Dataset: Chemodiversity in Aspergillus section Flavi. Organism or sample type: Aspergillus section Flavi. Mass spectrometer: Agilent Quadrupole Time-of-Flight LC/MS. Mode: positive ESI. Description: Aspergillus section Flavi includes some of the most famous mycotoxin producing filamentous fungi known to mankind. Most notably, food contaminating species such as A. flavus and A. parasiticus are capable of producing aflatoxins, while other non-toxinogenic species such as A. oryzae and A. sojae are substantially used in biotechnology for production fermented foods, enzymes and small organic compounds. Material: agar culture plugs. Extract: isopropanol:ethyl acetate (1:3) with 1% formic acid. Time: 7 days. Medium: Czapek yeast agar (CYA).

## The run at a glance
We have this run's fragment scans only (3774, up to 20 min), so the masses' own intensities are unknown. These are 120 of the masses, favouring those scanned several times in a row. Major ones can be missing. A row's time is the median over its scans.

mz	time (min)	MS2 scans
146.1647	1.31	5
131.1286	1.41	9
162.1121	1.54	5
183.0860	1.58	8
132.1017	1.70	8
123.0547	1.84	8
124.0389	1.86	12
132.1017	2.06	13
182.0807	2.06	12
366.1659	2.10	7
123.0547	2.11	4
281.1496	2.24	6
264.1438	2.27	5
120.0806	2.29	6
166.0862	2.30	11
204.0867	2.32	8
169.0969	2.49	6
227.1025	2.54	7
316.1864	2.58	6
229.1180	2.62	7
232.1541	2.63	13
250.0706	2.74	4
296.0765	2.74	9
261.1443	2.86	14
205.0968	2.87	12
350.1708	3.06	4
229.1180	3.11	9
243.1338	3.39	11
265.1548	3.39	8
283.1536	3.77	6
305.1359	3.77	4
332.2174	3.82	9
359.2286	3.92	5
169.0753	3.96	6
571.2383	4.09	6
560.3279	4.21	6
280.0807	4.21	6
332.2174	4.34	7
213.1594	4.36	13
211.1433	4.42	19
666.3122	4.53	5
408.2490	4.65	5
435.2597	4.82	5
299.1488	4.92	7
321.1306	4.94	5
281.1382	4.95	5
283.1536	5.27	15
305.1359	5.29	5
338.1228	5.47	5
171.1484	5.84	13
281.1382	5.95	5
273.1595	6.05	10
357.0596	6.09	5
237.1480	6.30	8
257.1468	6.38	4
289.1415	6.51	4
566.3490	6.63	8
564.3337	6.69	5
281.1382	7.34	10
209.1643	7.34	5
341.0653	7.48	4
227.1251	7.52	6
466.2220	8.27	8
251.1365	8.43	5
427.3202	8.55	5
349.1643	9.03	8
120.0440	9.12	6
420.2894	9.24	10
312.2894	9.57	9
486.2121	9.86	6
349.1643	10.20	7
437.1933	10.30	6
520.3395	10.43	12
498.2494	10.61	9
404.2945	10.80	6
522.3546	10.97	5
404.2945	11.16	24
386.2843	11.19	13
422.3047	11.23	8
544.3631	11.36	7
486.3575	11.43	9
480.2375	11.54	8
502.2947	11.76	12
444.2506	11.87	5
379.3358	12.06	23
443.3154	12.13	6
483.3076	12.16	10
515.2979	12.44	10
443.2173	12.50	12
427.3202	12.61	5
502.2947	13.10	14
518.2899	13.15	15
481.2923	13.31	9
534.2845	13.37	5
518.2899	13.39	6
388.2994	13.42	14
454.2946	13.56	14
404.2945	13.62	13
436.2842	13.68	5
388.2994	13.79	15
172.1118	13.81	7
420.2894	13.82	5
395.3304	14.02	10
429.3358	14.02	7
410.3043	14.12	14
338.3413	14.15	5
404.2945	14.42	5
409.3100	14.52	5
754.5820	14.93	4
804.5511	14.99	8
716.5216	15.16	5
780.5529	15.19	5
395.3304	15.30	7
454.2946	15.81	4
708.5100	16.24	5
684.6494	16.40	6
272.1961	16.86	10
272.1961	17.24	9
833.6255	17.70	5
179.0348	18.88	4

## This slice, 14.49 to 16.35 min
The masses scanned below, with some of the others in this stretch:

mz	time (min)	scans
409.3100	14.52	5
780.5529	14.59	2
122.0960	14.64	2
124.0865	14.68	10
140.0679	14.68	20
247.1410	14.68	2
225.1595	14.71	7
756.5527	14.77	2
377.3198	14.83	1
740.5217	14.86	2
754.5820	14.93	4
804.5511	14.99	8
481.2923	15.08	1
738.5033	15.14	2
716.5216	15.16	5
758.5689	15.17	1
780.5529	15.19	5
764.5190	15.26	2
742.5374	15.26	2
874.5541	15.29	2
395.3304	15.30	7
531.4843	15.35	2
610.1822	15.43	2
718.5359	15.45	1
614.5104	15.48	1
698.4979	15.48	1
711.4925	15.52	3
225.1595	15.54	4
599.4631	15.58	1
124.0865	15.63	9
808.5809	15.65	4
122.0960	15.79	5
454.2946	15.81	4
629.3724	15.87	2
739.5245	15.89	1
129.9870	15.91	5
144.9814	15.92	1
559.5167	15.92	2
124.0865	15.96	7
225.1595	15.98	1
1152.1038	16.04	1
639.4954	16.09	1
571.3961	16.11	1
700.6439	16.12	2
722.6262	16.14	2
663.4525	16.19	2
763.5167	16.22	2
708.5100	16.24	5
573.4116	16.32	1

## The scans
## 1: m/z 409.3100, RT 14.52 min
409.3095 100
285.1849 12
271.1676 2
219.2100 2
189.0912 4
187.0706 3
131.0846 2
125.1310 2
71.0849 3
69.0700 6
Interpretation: Best ion formula, uncertain: C28H41O2+. (p = 0.83).
Peak assignments: m/z 409.3095 C28H41O2+ precursor; m/z 285.1849 C19H25O2+; m/z 271.1676 C18H23O2+; m/z 219.2100 C16H27+; m/z 189.0912 C12H13O2+; m/z 131.0846 C10H11+; m/z 71.0849 C5H11+; m/z 69.0700 C5H9+

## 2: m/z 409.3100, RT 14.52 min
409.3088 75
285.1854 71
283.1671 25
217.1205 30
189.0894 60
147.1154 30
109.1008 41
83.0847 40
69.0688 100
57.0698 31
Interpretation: Best ion formula, uncertain: C28H41O2+. (p = 0.61).
Peak assignments: m/z 409.3088 C28H41O2+ precursor; m/z 285.1854 C19H25O2+; m/z 109.1008 C8H13+; m/z 83.0847 C6H11+; m/z 69.0688 C5H9+; m/z 57.0698 C4H9+
Ranked candidates for C28H40O2 [M+H]+: CC(C)=CCCC(C)=CCCC(C)=CCCC1(C)CC(=O)c2cc(C)c(C)cc2O1 (0.15); CC(C)=CCCC(C)=CCCC(C)=CCCC1(C)CC(=O)c2ccc(C)c(C)c2O1 (0.11); other (0.74)

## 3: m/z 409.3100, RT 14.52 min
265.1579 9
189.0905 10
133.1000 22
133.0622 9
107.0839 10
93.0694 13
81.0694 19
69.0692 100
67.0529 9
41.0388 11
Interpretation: Best ion formula, uncertain: C28H41O2+. (p = 0.59).
Peak assignments: m/z 265.1579 C19H21O+; m/z 189.0905 C12H13O2+; m/z 133.1000 C10H13+; m/z 93.0694 C7H9+; m/z 81.0694 C6H9+; m/z 69.0692 C5H9+; m/z 41.0388 C3H5+

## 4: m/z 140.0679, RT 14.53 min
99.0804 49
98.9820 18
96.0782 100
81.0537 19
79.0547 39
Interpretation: Composition C5H11NNaO2+; not identified further. A better scan would help confirm this.

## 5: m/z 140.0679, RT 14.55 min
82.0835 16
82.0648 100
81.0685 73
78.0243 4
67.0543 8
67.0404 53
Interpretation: Best ion formula, uncertain: C5H11NNaO2+. A better scan would help confirm this.

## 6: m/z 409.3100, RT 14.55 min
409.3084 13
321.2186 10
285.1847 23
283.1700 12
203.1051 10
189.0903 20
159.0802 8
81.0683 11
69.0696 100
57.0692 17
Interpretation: Composition C28H41O2+; not identified further. (p = 0.91).
Peak assignments: m/z 409.3084 C28H41O2+ precursor; m/z 285.1847 C19H25O2+; m/z 283.1700 C19H23O2+; m/z 203.1051 C13H15O2+; m/z 189.0903 C12H13O2+; m/z 159.0802 C11H11O+; m/z 69.0696 C5H9+; m/z 57.0692 C4H9+

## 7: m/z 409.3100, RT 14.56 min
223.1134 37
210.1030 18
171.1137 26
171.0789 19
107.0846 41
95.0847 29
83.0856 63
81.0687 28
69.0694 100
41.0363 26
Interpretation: Best ion formula, uncertain: C28H41O2+. (p = 0.57).
Peak assignments: m/z 210.1030 C15H14O+•; m/z 107.0846 C8H11+; m/z 95.0847 C7H11+; m/z 83.0856 C6H11+; m/z 69.0694 C5H9+

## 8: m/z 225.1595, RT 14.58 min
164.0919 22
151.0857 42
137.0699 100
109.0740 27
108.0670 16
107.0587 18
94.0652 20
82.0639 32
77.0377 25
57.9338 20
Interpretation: Ion C12H21N2O2+, likely [M+H]+ of C12H20N2O2; structure open.

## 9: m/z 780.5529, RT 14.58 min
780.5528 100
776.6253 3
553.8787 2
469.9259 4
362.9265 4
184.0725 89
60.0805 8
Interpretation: phosphatidylcholine; PC 36:5; C44H78NO8P; [M+H]+.
Peak assignments: m/z 780.5528 C44H79NO8P+ precursor; m/z 184.0725 C5H15NO4P+; m/z 60.0805 C3H10N+

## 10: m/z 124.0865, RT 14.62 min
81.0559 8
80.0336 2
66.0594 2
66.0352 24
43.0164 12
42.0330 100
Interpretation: Ion C6H10N3+, likely [M+H]+ of C6H9N3; structure open. (p = 0.79).
Peak assignments: m/z 42.0330 C2H4N+
Ranked candidates for C6H9N3 [M+H]+: 2,4,6-trimethyl-1,3,5-triazine, Cc1nc(C)nc(C)n1 (0.22); other (0.78)

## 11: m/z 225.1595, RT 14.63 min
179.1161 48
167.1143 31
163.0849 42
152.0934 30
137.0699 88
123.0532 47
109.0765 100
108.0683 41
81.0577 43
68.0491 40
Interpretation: Ion C12H21N2O2+, likely [M+H]+ of C12H20N2O2; structure open. (p = 0.71).
Peak assignments: m/z 152.0934 C8H12N2O+•; m/z 137.0699 C7H9N2O+; m/z 109.0765 C6H9N2+; m/z 108.0683 C6H8N2+•; m/z 68.0491 C4H6N+

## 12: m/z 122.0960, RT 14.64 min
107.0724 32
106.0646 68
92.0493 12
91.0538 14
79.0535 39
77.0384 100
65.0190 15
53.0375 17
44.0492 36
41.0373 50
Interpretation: Ion C8H12N+, likely [M+H]+ of C8H11N; structure open. (p = 0.95). Likely class: Pyridines and derivatives.
Peak assignments: m/z 107.0724 C7H9N+•; m/z 106.0646 C7H8N+; m/z 92.0493 C6H6N+; m/z 91.0538 C7H7+; m/z 79.0535 C6H7+; m/z 77.0384 C6H5+; m/z 53.0375 C4H5+; m/z 44.0492 C2H6N+
Ranked candidates for C8H11N [M+H]+: 2,4,6-Trimethylpyridine, Cc1cc(C)nc(C)c1 (0.18); 2,3,6-trimethylpyridine, Cc1ccc(C)c(C)n1 (0.06); other (0.76)

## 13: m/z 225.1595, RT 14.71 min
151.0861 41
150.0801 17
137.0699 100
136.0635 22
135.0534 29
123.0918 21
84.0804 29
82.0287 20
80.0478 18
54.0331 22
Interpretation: Ion C12H21N2O2+, likely [M+H]+ of C12H20N2O2; structure open. (p = 0.74).
Peak assignments: m/z 151.0861 C8H11N2O+; m/z 137.0699 C7H9N2O+; m/z 136.0635 C7H8N2O+•; m/z 123.0918 C7H11N2+; m/z 84.0804 C5H10N+; m/z 82.0287 C4H4NO+; m/z 54.0331 C3H4N+
Ranked candidates for C12H20N2O2 [M+H]+: Deoxyneo-beta-hydroxyaspergillic acid, CC(C)Cc1ncc(CC(C)(C)O)[nH]c1=O (0.12); CC(C)Cc1cnc(CC(C)(C)O)c(=O)[nH]1 (in silico) (0.04); other (0.84)

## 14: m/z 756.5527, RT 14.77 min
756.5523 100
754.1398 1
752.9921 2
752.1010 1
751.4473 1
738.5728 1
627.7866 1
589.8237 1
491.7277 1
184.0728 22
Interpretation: phosphatidylcholine; PC 34:3; C42H78NO8P; [M+H]+.
Peak assignments: m/z 756.5523 C42H79NO8P+ precursor; m/z 184.0728 C5H15NO4P+

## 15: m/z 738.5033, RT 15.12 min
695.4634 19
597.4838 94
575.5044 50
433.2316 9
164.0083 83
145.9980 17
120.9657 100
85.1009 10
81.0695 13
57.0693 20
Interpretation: Composition C39H74NNaO8P+; not identified further. (p = 0.97). Likely class: Glycerophospholipids.
Peak assignments: m/z 695.4634 C37H69NaO8P+; m/z 597.4838 C37H66NaO4+; m/z 575.5044 C37H67O4+; m/z 433.2316 C19H39NaO7P+; m/z 164.0083 C2H8NNaO4P+; m/z 145.9980 C2H6NNaO3P+; m/z 85.1009 C6H13+; m/z 81.0695 C6H9+; m/z 57.0693 C4H9+

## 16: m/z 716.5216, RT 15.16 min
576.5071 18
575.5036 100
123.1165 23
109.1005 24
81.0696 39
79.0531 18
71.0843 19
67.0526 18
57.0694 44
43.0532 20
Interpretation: [M+H]+ of PE 34:2, C39H74NO8P (rule-based lipid annotation). Sum composition; the individual chains are not resolved.
Peak assignments: m/z 575.5036 C37H67O4+; m/z 123.1165 C9H15+; m/z 109.1005 C8H13+; m/z 81.0696 C6H9+; m/z 79.0531 C6H7+; m/z 57.0694 C4H9+; m/z 43.0532 C3H7+

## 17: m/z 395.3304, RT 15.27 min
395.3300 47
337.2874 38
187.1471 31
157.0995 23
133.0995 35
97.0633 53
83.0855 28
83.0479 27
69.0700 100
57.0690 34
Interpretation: Ion C28H43O+, likely [M+H]+ of C28H42O; structure open. (p = 0.72). Likely class: Steroids and steroid derivatives.
Peak assignments: m/z 395.3300 C28H43O+ precursor; m/z 337.2874 C25H37+; m/z 187.1471 C14H19+; m/z 83.0855 C6H11+; m/z 69.0700 C5H9+; m/z 57.0690 C4H9+
Ranked candidates for C28H42O [M+H]+: CC(C)C(C)C=CC(C)C1CCC2C3C=CC4=CC(=O)CCC4(C)C3CCC12C (0.32); CC(C)C(C)C=CC(C)C1CCC2C1CCC1C3(C)CCC(=O)C=C3C=CC21C (0.10); other (0.58)

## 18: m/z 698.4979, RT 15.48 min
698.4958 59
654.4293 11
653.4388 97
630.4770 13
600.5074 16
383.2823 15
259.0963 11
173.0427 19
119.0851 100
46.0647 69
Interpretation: Mass differences fit C2H7N to 653.4388. Fragments with one fitting formula: 119.0851 C9H11+, 46.0647 C2H8N+.

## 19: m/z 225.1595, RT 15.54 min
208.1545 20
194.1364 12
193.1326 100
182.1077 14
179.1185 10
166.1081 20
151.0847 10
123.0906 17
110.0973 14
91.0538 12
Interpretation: Ion C12H21N2O2+, likely [M+H]+ of C12H20N2O2; structure open. A better scan would help confirm this. (p = 0.79).
Peak assignments: m/z 193.1326 C11H17N2O+; m/z 179.1185 C10H15N2O+; m/z 123.0906 C7H11N2+; m/z 91.0538 C7H7+
Ranked candidates for C12H20N2O2 [M+H]+: Aspergillic acid, CCC(C)c1cnc(CC(C)C)c(=O)n1O (0.40); 3,6-di(butan-2-yl)-1-hydroxypyrazin-2-one, CCC(C)c1ncc(C(C)CC)n(O)c1=O (0.08); other (0.52)

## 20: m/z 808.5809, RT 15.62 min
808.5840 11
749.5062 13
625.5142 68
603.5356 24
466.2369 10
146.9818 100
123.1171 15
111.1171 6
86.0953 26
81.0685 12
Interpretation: Best ion formula, uncertain: C44H84NNaO8P+. (p = 0.77). Likely class: Glycerophospholipids.
Peak assignments: m/z 808.5840 C44H84NNaO8P+ precursor; m/z 749.5062 C41H75NaO8P+; m/z 146.9818 C2H5NaO4P+; m/z 123.1171 C9H15+; m/z 111.1171 C8H15+; m/z 86.0953 C5H12N+

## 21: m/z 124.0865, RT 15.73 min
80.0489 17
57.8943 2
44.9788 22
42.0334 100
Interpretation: Ion C6H10N3+, likely [M+H]+ of C6H9N3; structure open. (p = 0.78).
Peak assignments: m/z 80.0489 C5H6N+; m/z 42.0334 C2H4N+
Ranked candidates for C6H9N3 [M+H]+: benzene-1,3,5-triamine, Nc1cc(N)cc(N)c1 (0.34); benzene-1,2,4-triamine, Nc1ccc(N)c(N)c1 (0.07); other (0.59)

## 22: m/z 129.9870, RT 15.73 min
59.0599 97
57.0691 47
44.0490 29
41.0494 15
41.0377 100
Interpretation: Not annotated.

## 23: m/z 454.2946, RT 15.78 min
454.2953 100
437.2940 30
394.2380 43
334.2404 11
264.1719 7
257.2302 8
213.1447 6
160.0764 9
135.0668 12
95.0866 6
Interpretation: Best ion formula, uncertain: C28H40NO4+. A better scan would help confirm this.

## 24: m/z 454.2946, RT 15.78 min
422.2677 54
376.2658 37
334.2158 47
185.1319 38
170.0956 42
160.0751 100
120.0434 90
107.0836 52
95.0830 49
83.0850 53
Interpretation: Best ion formula, uncertain: C28H40NO4+. (p = 0.73).
Peak assignments: m/z 422.2677 C27H36NO3+; m/z 334.2158 C23H28NO+; m/z 185.1319 C14H17+; m/z 170.0956 C12H12N+; m/z 160.0751 C10H10NO+; m/z 120.0434 C7H6NO+; m/z 83.0850 C6H11+

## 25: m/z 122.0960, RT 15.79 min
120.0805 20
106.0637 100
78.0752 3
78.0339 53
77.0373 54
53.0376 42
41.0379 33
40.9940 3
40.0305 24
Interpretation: Ion C8H12N+, likely [M+H]+ of C8H11N; structure open.

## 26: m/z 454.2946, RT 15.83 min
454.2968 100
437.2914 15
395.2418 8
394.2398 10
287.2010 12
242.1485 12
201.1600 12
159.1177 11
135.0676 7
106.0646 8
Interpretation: Best ion formula, uncertain: C28H40NO4+.

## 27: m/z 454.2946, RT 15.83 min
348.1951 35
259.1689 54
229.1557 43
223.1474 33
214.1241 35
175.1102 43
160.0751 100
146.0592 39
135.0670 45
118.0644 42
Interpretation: Best ion formula, uncertain: C28H40NO4+. (p = 0.81).
Peak assignments: m/z 259.1689 C17H23O2+; m/z 223.1474 C17H19+; m/z 160.0751 C10H10NO+; m/z 146.0592 C9H8NO+; m/z 135.0670 C8H9NO+•; m/z 118.0644 C8H8N+

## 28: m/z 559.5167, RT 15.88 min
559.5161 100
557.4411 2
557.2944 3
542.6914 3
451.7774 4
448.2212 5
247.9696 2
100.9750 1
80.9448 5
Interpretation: Likely inorganic or metal-containing ion. (p = 0.65)

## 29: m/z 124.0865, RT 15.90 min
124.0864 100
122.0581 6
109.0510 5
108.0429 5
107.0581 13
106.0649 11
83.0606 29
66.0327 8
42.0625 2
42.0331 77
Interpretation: Composition C6H10N3+; not identified further. A better scan would help confirm this. (p = 0.96).
Peak assignments: m/z 124.0864 C6H10N3+ precursor; m/z 83.0606 C4H7N2+; m/z 66.0327 C4H4N+; m/z 42.0331 C2H4N+

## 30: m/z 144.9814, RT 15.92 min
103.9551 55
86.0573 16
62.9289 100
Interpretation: Likely inorganic or metal-containing ion. A better scan would help confirm this. (p = 0.78)

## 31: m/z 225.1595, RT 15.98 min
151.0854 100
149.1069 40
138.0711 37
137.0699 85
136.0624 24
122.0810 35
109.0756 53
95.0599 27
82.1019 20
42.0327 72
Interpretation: Best ion formula, uncertain: C12H21N2O2+. (p = 0.79).
Peak assignments: m/z 151.0854 C8H11N2O+; m/z 149.1069 C9H13N2+; m/z 137.0699 C7H9N2O+; m/z 136.0624 C7H8N2O+•; m/z 109.0756 C6H9N2+; m/z 95.0599 C5H7N2+
Ranked candidates for C12H20N2O2 [M+H]+: Deoxyneo-beta-hydroxyaspergillic acid, CC(C)Cc1ncc(CC(C)(C)O)[nH]c1=O (0.16); other (0.84)

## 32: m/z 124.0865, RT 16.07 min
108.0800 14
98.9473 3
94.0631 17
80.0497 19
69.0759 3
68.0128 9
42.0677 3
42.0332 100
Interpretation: Ion C6H10N3+, likely [M+H]+ of C6H9N3; structure open. A better scan would help confirm this. (p = 0.93).
Peak assignments: m/z 80.0497 C5H6N+; m/z 42.0332 C2H4N+
Ranked candidates for C6H9N3 [M+H]+: 2,4,6-trimethyl-1,3,5-triazine, Cc1nc(C)nc(C)n1 (0.14); Cyanomethine, Cc1cc(N)nc(C)n1 (0.08); 2,5-dimethylpyrimidin-4-amine, Cc1ncc(C)c(N)n1 (0.03); other (0.75)

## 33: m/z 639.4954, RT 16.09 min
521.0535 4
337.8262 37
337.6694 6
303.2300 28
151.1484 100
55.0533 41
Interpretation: Best ion formula, uncertain: C41H67O5+.
Peak assignments: m/z 303.2300 C20H31O2+; m/z 151.1484 C11H19+; m/z 55.0533 C4H7+

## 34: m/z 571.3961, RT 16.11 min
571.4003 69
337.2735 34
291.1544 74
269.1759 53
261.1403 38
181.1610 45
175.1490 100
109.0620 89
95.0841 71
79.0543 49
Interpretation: Fragments with one fitting formula: 79.0543 C6H7+.

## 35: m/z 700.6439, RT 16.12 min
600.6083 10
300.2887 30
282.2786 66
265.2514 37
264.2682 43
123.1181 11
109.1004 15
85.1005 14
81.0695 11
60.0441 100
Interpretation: A weak lead: Cer 42:0;O5, C42H85NO6, [M+H]+. (p = 0.77).
Peak assignments: m/z 600.6083 C41H78NO+; m/z 300.2887 C18H38NO2+; m/z 282.2786 C18H36NO+; m/z 265.2514 C18H33O+; m/z 264.2682 C18H34N+; m/z 109.1004 C8H13+; m/z 85.1005 C6H13+; m/z 81.0695 C6H9+; m/z 60.0441 C2H6NO+

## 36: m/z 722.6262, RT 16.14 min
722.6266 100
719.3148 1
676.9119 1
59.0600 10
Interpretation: Comes out with scan 35, and the two masses fit one molecule, C42H85NO6, as [M+H]+ there and [M+Na]+ here. The ion is then C42H85NNaO6+.

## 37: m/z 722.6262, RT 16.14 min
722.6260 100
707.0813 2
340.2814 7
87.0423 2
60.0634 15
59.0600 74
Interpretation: Comes out with scan 35, and together they fit one molecule, C42H85NO6, as [M+H]+ there and [M+Na]+ here. The ion is then C42H85NNaO6+.

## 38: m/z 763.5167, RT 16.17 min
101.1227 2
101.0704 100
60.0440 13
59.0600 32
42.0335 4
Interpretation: Fragments with one fitting formula: 101.0704 C4H9N2O+, 60.0440 C2H6NO+, 59.0600 C2H7N2+.

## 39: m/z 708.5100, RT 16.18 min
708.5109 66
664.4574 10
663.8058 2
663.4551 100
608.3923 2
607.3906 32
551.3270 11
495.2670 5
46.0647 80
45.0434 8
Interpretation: Fragments with one fitting formula: 46.0647 C2H8N+. Candidate ion formulas, none certain: C44H71NO4P+, score 0.17.

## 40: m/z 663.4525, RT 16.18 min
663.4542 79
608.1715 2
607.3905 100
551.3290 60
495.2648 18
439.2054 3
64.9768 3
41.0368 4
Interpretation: [M+H]+ of C42H63O4P, probably Tris(2,4-di-tert-butylphenyl)phosphate, CC(C)(C)c1ccc(OP(=O)(Oc2ccc(C(C)(C)C)cc2C(C)(C)C)Oc2ccc(C(C)(C)C)cc2C(C)(C)C)c(C(C)(C)C)c1. (p = 0.77). Likely class: Organic phosphoric acids and derivatives.
Peak assignments: m/z 663.4542 C42H64O4P+ precursor; m/z 607.3905 C38H56O4P+; m/z 551.3290 C34H48O4P+; m/z 495.2648 C30H40O4P+
Ranked candidates for C42H63O4P [M+H]+: Tris(2,4-di-tert-butylphenyl)phosphate, CC(C)(C)c1ccc(OP(=O)(Oc2ccc(C(C)(C)C)cc2C(C)(C)C)Oc2ccc(C(C)(C)C)cc2C(C)(C)C)c(C(C)(C)C)c1 (0.77); other (0.23)

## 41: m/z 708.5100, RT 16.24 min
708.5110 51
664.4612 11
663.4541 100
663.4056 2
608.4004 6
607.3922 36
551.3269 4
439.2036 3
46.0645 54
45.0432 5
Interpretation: Mass differences fit C2H7N to 663.4541. Fragments with one fitting formula: 46.0645 C2H8N+. Candidate ion formulas, none certain: C44H71NO4P+, score 0.12.

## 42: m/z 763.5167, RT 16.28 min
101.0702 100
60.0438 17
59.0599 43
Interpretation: Fragments with one fitting formula: 101.0702 C4H9N2O+, 60.0438 C2H6NO+, 59.0599 C2H7N2+.

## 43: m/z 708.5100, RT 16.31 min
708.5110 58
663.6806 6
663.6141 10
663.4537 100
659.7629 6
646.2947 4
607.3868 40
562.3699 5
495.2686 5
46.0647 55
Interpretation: Mass differences fit C2H7N to 663.4537. Fragments with one fitting formula: 46.0647 C2H8N+.

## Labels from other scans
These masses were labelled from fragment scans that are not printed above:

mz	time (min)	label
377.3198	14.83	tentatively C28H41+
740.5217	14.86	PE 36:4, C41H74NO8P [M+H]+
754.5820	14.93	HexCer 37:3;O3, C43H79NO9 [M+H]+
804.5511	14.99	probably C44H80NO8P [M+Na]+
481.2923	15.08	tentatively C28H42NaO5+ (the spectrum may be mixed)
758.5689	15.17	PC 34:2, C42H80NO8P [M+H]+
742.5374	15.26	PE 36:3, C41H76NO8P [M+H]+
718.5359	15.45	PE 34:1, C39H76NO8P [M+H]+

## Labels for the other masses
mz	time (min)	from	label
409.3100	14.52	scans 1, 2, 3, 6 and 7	tentatively C28H41O2+
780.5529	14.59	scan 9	PC 36:5, C44H78NO8P [M+H]+
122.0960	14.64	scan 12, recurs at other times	probably C8H11N [M+H]+ (perhaps background, or a peak's tail)
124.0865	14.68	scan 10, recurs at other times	probably C6H9N3 [M+H]+ (perhaps background, or a peak's tail)
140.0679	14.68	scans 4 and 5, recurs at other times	probably C5H11NNaO2+ (perhaps background, or a peak's tail)
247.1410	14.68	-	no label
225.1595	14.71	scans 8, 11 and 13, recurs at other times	probably C12H20N2O2 [M+H]+ (perhaps background, or a peak's tail)
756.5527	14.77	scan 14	PC 34:3, C42H78NO8P [M+H]+
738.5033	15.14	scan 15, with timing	probably [M+Na]+ of the molecule that gives 716.5216 (PE 34:2)
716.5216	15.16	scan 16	PE 34:2, C39H74NO8P [M+H]+
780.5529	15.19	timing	probably [M+Na]+ of the molecule that gives 758.5689 (PC 34:2)
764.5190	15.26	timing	probably [M+Na]+ of the molecule that gives 742.5374 (PE 36:3)
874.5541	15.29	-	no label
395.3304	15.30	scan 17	probably C28H42O [M+H]+
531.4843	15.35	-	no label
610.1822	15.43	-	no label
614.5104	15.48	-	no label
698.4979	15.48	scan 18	no label
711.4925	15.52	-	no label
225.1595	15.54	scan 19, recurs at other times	probably C12H20N2O2 [M+H]+ (perhaps background, or a peak's tail)
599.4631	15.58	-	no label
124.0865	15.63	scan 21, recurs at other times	probably C6H9N3 [M+H]+ (perhaps background, or a peak's tail)
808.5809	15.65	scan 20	tentatively C44H84NNaO8P+
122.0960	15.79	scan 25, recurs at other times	probably C8H11N [M+H]+ (perhaps background, or a peak's tail)
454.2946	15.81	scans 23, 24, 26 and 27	tentatively C28H40NO4+
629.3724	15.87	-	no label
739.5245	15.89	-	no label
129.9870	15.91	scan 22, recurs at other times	no label (perhaps background, or a peak's tail)
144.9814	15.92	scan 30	probably an inorganic or metal-containing ion
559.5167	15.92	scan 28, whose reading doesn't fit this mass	no label
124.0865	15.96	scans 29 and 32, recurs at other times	probably C6H9N3 [M+H]+ (perhaps background, or a peak's tail)
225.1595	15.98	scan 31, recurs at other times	tentatively C12H21N2O2+ (perhaps background, or a peak's tail)
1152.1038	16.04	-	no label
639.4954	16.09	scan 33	tentatively C41H67O5+
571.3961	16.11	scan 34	no label
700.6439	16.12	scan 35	tentatively Cer 42:0;O5, C42H85NO6 [M+H]+
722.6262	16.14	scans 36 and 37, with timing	probably [M+Na]+ of the molecule that gives 700.6439 (tentatively Cer 42:0;O5)
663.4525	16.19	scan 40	likely Tris(2,4-di-tert-butylphenyl)phosphate, C42H63O4P [M+H]+, usually a lab contaminant
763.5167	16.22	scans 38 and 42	no label
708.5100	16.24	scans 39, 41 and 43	no label
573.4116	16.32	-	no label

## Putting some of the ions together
- At 15.16 min, 2 masses probably come from one molecule, PE 34:2 (C39H74NO8P): 716.5216 [M+H]+ and 738.5033 [M+Na]+.
- At 15.17 min, 2 masses probably come from one molecule, PC 34:2 (C42H80NO8P): 758.5689 [M+H]+ and 780.5529 [M+Na]+.
- At 15.26 min, 2 masses probably come from one molecule, PE 36:3 (C41H76NO8P): 742.5374 [M+H]+ and 764.5190 [M+Na]+.
- At 16.12 min, 2 masses probably come from one molecule, tentatively Cer 42:0;O5 (C42H85NO6): 700.6439 [M+H]+ and 722.6262 [M+Na]+.